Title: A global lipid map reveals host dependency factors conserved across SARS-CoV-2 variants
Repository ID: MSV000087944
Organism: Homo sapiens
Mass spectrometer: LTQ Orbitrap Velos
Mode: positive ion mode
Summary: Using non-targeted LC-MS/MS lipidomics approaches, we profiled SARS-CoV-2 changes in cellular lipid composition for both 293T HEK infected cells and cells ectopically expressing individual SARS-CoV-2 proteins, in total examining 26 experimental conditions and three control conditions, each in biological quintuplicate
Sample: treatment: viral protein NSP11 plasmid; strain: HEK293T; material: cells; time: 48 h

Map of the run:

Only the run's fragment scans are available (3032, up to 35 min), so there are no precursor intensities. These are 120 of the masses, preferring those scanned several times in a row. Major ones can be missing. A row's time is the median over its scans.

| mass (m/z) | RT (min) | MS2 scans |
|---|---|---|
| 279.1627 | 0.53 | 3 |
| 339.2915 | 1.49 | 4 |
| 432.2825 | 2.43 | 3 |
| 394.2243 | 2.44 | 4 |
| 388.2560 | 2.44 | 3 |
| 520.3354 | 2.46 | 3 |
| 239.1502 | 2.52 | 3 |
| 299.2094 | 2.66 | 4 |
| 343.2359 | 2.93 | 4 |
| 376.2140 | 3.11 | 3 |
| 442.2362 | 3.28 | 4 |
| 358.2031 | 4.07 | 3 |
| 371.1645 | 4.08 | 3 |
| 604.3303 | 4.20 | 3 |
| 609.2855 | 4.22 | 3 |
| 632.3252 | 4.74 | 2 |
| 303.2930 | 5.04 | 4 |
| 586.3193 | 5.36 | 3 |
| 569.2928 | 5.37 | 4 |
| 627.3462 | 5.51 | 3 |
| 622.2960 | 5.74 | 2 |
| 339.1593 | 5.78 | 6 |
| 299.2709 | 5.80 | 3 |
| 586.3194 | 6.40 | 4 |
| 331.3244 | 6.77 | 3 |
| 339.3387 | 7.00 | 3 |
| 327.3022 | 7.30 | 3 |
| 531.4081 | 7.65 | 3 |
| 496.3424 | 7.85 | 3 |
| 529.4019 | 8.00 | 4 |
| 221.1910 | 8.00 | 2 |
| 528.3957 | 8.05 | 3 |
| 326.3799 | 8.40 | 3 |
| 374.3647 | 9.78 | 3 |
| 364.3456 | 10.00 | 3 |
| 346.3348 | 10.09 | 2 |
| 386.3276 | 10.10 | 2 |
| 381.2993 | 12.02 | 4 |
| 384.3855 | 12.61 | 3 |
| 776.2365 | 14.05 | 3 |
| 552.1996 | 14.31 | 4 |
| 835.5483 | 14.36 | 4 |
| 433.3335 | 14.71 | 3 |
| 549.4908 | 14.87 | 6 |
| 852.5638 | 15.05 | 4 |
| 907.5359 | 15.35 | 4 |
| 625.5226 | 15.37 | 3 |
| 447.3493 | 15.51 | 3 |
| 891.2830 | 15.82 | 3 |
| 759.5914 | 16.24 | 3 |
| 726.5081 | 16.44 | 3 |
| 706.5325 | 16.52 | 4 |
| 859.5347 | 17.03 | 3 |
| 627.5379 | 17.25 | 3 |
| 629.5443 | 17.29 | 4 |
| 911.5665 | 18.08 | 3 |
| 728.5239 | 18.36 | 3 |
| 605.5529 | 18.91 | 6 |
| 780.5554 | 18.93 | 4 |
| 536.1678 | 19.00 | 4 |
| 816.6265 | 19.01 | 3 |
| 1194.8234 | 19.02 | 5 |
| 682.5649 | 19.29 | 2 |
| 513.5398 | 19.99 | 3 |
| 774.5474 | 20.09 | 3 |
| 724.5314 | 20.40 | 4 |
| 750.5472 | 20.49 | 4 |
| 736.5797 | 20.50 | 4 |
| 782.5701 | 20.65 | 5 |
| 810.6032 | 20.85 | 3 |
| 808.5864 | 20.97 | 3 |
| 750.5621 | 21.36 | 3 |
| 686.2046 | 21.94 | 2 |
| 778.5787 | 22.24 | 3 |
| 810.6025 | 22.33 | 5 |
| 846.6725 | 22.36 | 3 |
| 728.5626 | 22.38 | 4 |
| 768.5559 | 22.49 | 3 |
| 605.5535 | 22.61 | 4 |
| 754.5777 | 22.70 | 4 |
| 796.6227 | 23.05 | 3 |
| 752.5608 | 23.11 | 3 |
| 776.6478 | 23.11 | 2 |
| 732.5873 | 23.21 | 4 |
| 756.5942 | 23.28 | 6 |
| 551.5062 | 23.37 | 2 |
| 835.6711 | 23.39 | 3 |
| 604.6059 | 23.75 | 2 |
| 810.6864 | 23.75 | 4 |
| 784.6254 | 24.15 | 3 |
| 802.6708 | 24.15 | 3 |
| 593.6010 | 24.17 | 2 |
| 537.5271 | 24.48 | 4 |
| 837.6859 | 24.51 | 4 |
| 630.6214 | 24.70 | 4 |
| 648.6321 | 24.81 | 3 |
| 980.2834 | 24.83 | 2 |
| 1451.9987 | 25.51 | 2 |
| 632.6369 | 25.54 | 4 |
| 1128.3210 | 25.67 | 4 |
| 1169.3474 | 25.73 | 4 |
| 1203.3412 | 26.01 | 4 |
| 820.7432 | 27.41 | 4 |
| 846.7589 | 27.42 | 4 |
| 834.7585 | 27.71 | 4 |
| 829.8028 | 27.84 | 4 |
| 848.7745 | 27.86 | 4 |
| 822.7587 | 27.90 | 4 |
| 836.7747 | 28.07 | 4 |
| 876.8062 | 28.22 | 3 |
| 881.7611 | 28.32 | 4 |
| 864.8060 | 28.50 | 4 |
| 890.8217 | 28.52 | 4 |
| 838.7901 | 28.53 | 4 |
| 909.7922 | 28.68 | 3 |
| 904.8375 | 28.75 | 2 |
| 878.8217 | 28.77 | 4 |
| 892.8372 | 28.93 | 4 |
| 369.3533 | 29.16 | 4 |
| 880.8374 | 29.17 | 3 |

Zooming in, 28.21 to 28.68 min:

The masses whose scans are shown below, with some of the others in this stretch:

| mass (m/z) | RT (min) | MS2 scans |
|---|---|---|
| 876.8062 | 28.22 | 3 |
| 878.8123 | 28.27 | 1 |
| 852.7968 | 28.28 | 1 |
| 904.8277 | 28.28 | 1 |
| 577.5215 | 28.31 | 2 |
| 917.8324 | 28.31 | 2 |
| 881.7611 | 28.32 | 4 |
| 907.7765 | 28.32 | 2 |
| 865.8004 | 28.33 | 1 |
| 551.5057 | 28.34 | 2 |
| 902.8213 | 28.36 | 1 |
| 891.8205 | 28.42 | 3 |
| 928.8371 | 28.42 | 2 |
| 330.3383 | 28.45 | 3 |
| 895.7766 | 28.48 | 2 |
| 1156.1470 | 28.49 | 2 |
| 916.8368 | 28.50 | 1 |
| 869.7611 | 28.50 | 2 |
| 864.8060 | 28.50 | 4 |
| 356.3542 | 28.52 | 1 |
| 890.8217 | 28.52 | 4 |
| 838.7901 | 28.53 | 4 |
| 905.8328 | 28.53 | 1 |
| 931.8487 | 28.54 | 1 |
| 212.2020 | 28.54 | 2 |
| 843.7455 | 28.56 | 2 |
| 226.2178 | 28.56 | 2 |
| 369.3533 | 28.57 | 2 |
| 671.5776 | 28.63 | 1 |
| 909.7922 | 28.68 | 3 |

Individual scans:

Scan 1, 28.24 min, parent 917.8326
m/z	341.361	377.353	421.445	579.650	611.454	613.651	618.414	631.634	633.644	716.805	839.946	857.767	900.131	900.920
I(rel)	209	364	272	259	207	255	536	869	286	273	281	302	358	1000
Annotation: Ion formula C57H109N2O6+; adduct and structure open. This ion alone may not settle the call.

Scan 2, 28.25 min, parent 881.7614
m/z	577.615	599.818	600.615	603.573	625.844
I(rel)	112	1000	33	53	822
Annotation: Ion formula C55H102NaO6+; adduct and structure open. A better scan would help confirm this. Much of the strong signal is not assigned to this ion.

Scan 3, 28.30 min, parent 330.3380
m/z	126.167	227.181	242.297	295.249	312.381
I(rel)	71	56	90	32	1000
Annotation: Best ion formula, uncertain: C20H44NO2+. Much of the strong signal is not assigned to this ion.

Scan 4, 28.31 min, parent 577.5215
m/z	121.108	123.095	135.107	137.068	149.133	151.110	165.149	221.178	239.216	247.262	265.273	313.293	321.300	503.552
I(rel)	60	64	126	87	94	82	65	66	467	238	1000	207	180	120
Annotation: Ion formula C37H69O4+; adduct and structure open. A better scan would help confirm this. Much of the strong signal is not assigned to this ion.

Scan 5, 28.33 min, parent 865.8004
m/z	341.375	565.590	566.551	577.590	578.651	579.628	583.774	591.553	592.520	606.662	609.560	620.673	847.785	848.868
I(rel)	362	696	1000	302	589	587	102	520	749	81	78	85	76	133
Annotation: Best ion formula, uncertain: C53H105N2O6+. A better scan would help confirm this.

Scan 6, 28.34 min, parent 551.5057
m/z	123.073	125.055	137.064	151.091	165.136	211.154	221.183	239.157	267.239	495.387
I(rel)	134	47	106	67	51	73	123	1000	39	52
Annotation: Ion formula C35H67O4+; adduct and structure open. A better scan would help confirm this. Much of the strong signal is not assigned to this ion.

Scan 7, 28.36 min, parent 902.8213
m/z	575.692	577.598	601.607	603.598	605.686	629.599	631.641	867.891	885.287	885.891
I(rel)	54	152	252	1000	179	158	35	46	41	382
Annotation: Best ion formula, uncertain: C57H108NO6+.

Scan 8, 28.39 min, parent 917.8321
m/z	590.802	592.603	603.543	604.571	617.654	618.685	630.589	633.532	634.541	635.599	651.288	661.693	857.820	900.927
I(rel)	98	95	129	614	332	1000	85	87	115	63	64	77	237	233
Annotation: Best ion formula, uncertain: C57H109N2O6+. This ion alone may not settle the call.

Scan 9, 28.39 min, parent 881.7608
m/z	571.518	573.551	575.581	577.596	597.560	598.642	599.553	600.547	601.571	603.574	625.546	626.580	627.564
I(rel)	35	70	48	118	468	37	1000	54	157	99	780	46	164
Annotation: Ion formula C55H102NaO6+; adduct and structure open. A better scan would help confirm this.

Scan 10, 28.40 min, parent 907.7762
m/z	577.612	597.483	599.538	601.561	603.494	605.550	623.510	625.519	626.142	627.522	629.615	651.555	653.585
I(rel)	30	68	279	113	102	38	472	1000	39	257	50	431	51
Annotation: Best ion formula, uncertain: C57H104NaO6+.

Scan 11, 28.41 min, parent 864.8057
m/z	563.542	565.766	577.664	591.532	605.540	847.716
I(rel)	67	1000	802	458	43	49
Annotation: Best ion formula, uncertain: C54H106NO6+.

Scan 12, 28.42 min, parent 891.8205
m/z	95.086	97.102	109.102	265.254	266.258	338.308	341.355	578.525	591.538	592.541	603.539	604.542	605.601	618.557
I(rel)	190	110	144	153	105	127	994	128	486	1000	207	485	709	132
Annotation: Small ions: 109.102 C8H13+, 97.102 C7H13+, 95.086 C7H11+.

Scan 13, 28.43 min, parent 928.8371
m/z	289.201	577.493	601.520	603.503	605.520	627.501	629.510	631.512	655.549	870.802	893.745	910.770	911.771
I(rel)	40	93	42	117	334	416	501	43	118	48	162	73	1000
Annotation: Ion formula C59H110NO6+; adduct and structure open. A better scan would help confirm this. Much of the strong signal is not assigned to this ion.

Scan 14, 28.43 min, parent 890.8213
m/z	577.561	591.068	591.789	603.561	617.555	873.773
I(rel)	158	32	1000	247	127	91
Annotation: Best ion formula, uncertain: C56H108NO6+.

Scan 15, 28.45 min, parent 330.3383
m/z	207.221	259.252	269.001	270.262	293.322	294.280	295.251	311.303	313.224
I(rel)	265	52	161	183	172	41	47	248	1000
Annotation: Best ion formula, uncertain: C20H44NO2+. Much of the strong signal is not assigned to this ion.

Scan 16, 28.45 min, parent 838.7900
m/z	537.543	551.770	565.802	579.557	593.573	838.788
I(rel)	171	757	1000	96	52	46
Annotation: Best ion formula, uncertain: C52H104NO6+. Much of the strong signal is not assigned to this ion.

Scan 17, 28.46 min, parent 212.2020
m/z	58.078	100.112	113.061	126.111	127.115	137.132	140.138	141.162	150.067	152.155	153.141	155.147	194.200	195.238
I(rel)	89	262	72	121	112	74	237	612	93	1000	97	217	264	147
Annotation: Ion formula C13H26NO+; adduct and structure open. A better scan would help confirm this.

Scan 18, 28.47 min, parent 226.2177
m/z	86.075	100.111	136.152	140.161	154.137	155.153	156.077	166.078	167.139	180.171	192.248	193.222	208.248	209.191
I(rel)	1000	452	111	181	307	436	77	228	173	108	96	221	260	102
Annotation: Best ion formula, uncertain: C14H28NO+. A better scan would help confirm this. Much of the strong signal is not assigned to this ion.

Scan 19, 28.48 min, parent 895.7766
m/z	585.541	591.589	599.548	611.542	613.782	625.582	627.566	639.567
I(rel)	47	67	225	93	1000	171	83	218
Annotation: Ion formula C56H104NaO6+; adduct and structure open. A better scan would help confirm this.

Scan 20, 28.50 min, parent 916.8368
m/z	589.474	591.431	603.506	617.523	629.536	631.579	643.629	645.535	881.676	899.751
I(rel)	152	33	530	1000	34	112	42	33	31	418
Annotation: Best ion formula, uncertain: C58H110NO6+. A better scan would help confirm this. Much of the strong signal is not assigned to this ion.

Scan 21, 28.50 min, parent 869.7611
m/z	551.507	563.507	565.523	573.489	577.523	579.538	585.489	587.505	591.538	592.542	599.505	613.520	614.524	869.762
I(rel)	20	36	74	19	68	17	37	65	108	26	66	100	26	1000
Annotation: C54H102NaO6+; most likely C54H102O6 as [M+Na]+. No structure assigned.
Peak assignments: 551.507: C35H67O4+; 563.507: C36H67O4+; 565.523: C36H69O4+; 573.489: C35H66NaO4+; 577.523: C37H69O4+; 579.538: C37H71O4+; 585.489: C36H66NaO4+; 587.505: C36H68NaO4+; 591.538: C38H71O4+; 599.505: C37H68NaO4+; 613.520: C38H70NaO4+; 869.762: C54H102NaO6+ precursor

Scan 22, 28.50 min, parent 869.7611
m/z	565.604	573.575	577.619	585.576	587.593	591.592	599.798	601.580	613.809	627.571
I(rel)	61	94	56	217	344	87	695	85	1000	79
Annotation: Ion formula C54H102NaO6+; adduct and structure open. A better scan would help confirm this. Much of the strong signal is not assigned to this ion.

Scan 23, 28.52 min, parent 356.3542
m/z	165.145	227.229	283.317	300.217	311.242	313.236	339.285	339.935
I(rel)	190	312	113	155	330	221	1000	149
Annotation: Best ion formula, uncertain: C22H46NO2+.

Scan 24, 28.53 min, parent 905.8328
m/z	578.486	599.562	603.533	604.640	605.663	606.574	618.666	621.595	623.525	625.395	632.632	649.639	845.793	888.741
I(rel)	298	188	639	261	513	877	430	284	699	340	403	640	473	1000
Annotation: Best ion formula, uncertain: C56H109N2O6+. This ion alone may not settle the call.

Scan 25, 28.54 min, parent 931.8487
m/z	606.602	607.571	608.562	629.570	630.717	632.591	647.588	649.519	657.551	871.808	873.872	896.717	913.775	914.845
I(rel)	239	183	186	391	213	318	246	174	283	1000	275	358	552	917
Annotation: Best ion formula, uncertain: C58H111N2O6+. This ion alone may not settle the call.

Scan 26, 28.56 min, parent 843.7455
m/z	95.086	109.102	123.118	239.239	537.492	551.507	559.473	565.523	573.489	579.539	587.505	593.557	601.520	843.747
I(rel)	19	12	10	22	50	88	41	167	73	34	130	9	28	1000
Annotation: C52H100NaO6+; most likely C52H100O6 as [M+Na]+. No structure assigned.
Peak assignments: 95.086: C7H11+; 109.102: C8H13+; 123.118: C9H15+; 239.239: C16H31O+; 537.492: C34H65O4+; 551.507: C35H67O4+; 559.473: C34H64NaO4+; 565.523: C36H69O4+; 573.489: C35H66NaO4+; 579.539: C37H71O4+; 587.505: C36H68NaO4+; 601.520: C37H70NaO4+; 843.747: C52H100NaO6+ precursor

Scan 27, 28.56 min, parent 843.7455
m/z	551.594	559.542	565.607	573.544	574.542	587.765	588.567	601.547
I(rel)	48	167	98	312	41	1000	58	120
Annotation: Ion formula C52H100NaO6+; adduct and structure open. A better scan would help confirm this. Much of the strong signal is not assigned to this ion.

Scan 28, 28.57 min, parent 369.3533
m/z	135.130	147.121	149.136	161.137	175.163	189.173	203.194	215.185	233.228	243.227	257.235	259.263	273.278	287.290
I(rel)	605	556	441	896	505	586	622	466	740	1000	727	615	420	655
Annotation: Best ion formula, uncertain: C27H45+. A better scan would help confirm this. Much of the strong signal is not assigned to this ion.

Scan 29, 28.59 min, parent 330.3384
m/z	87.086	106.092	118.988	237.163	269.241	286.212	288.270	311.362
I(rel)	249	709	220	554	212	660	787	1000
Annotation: Best ion formula, uncertain: C20H44NO2+. Much of the strong signal is not assigned to this ion.

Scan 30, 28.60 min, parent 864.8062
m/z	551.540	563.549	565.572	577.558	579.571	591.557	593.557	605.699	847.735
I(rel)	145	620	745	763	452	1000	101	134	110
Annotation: Elutes with scan 21, and the two masses fit one molecule, C54H102O6, as [M+Na]+ there and [M+NH4]+ here. So this ion is probably C54H106NO6+.

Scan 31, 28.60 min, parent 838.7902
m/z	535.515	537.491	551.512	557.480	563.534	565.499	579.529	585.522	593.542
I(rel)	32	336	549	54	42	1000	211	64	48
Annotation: Appears at about the same time as scan 26, and together they fit one molecule, C52H100O6, as [M+Na]+ there and [M+NH4]+ here. So this ion is probably C52H104NO6+.

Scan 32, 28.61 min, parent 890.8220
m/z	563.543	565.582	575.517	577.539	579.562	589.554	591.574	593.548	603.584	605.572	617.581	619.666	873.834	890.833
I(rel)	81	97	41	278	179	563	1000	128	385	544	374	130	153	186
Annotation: Best ion formula, uncertain: C56H108NO6+.

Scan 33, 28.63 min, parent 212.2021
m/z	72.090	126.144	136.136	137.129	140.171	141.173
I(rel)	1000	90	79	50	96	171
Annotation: Best ion formula, uncertain: C13H26NO+. A better scan would help confirm this. Much of the strong signal is not assigned to this ion.

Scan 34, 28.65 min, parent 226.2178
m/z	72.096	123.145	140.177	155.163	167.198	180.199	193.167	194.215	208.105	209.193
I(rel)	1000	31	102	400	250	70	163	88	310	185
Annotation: Best ion formula, uncertain: C14H28NO+. A better scan would help confirm this. Much of the strong signal is not assigned to this ion.

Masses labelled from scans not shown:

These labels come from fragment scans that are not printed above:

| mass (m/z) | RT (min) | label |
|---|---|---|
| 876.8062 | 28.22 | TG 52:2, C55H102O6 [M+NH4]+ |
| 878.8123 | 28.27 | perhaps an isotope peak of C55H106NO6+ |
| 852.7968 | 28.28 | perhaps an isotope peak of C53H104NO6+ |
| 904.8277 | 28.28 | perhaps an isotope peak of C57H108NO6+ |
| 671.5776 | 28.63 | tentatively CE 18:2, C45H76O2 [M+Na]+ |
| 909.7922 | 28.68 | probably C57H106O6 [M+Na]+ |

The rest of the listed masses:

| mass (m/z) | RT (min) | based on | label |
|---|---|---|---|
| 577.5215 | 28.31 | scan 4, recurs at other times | probably C37H69O4+ (the spectrum may be mixed) (perhaps background, or a peak's tail) |
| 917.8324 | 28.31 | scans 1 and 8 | probably C57H109N2O6+ |
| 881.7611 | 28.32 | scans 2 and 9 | probably C55H102NaO6+ (the spectrum may be mixed) |
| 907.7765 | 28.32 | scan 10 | tentatively C57H104NaO6+ |
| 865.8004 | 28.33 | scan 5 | tentatively C53H105N2O6+ |
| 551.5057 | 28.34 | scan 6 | probably C35H67O4+ (the spectrum may be mixed) |
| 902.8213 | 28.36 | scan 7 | tentatively C57H108NO6+ |
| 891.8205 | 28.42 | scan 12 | unknown |
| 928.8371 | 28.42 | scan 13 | probably C59H110NO6+ (the spectrum may be mixed) |
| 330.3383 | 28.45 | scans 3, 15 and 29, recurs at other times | tentatively C20H44NO2+ (the spectrum may be mixed) (perhaps background, or a peak's tail) |
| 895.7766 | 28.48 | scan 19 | probably C56H104NaO6+ |
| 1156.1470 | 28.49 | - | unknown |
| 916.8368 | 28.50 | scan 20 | tentatively C58H110NO6+ (the spectrum may be mixed) |
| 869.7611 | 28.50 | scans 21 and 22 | probably C54H102O6 [M+Na]+ |
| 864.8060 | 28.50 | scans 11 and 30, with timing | probably [M+NH4]+ of the molecule that gives 869.7611 (C54H102O6) |
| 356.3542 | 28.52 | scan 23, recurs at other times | tentatively C22H46NO2+ (perhaps background, or a peak's tail) |
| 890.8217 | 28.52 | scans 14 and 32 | tentatively C56H108NO6+ |
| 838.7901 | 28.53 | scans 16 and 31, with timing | probably [M+NH4]+ of the molecule that gives 843.7455 (C52H100O6) |
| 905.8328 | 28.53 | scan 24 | tentatively C56H109N2O6+ |
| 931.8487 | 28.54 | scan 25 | tentatively C58H111N2O6+ |
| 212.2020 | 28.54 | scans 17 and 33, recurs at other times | probably C13H26NO+ (perhaps background, or a peak's tail) |
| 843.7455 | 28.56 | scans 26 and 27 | probably C52H100O6 [M+Na]+ |
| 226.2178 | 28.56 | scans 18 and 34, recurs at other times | tentatively C14H28NO+ (the spectrum may be mixed) (perhaps background, or a peak's tail) |
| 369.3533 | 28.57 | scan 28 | tentatively C27H45+ (the spectrum may be mixed) |

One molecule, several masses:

- At 28.50 min, 2 masses probably come from one molecule, C54H102O6: 869.7611 [M+Na]+ and 864.8060 [M+NH4]+.
- At 28.56 min, 2 masses probably come from one molecule, C52H100O6: 843.7455 [M+Na]+ and 838.7901 [M+NH4]+.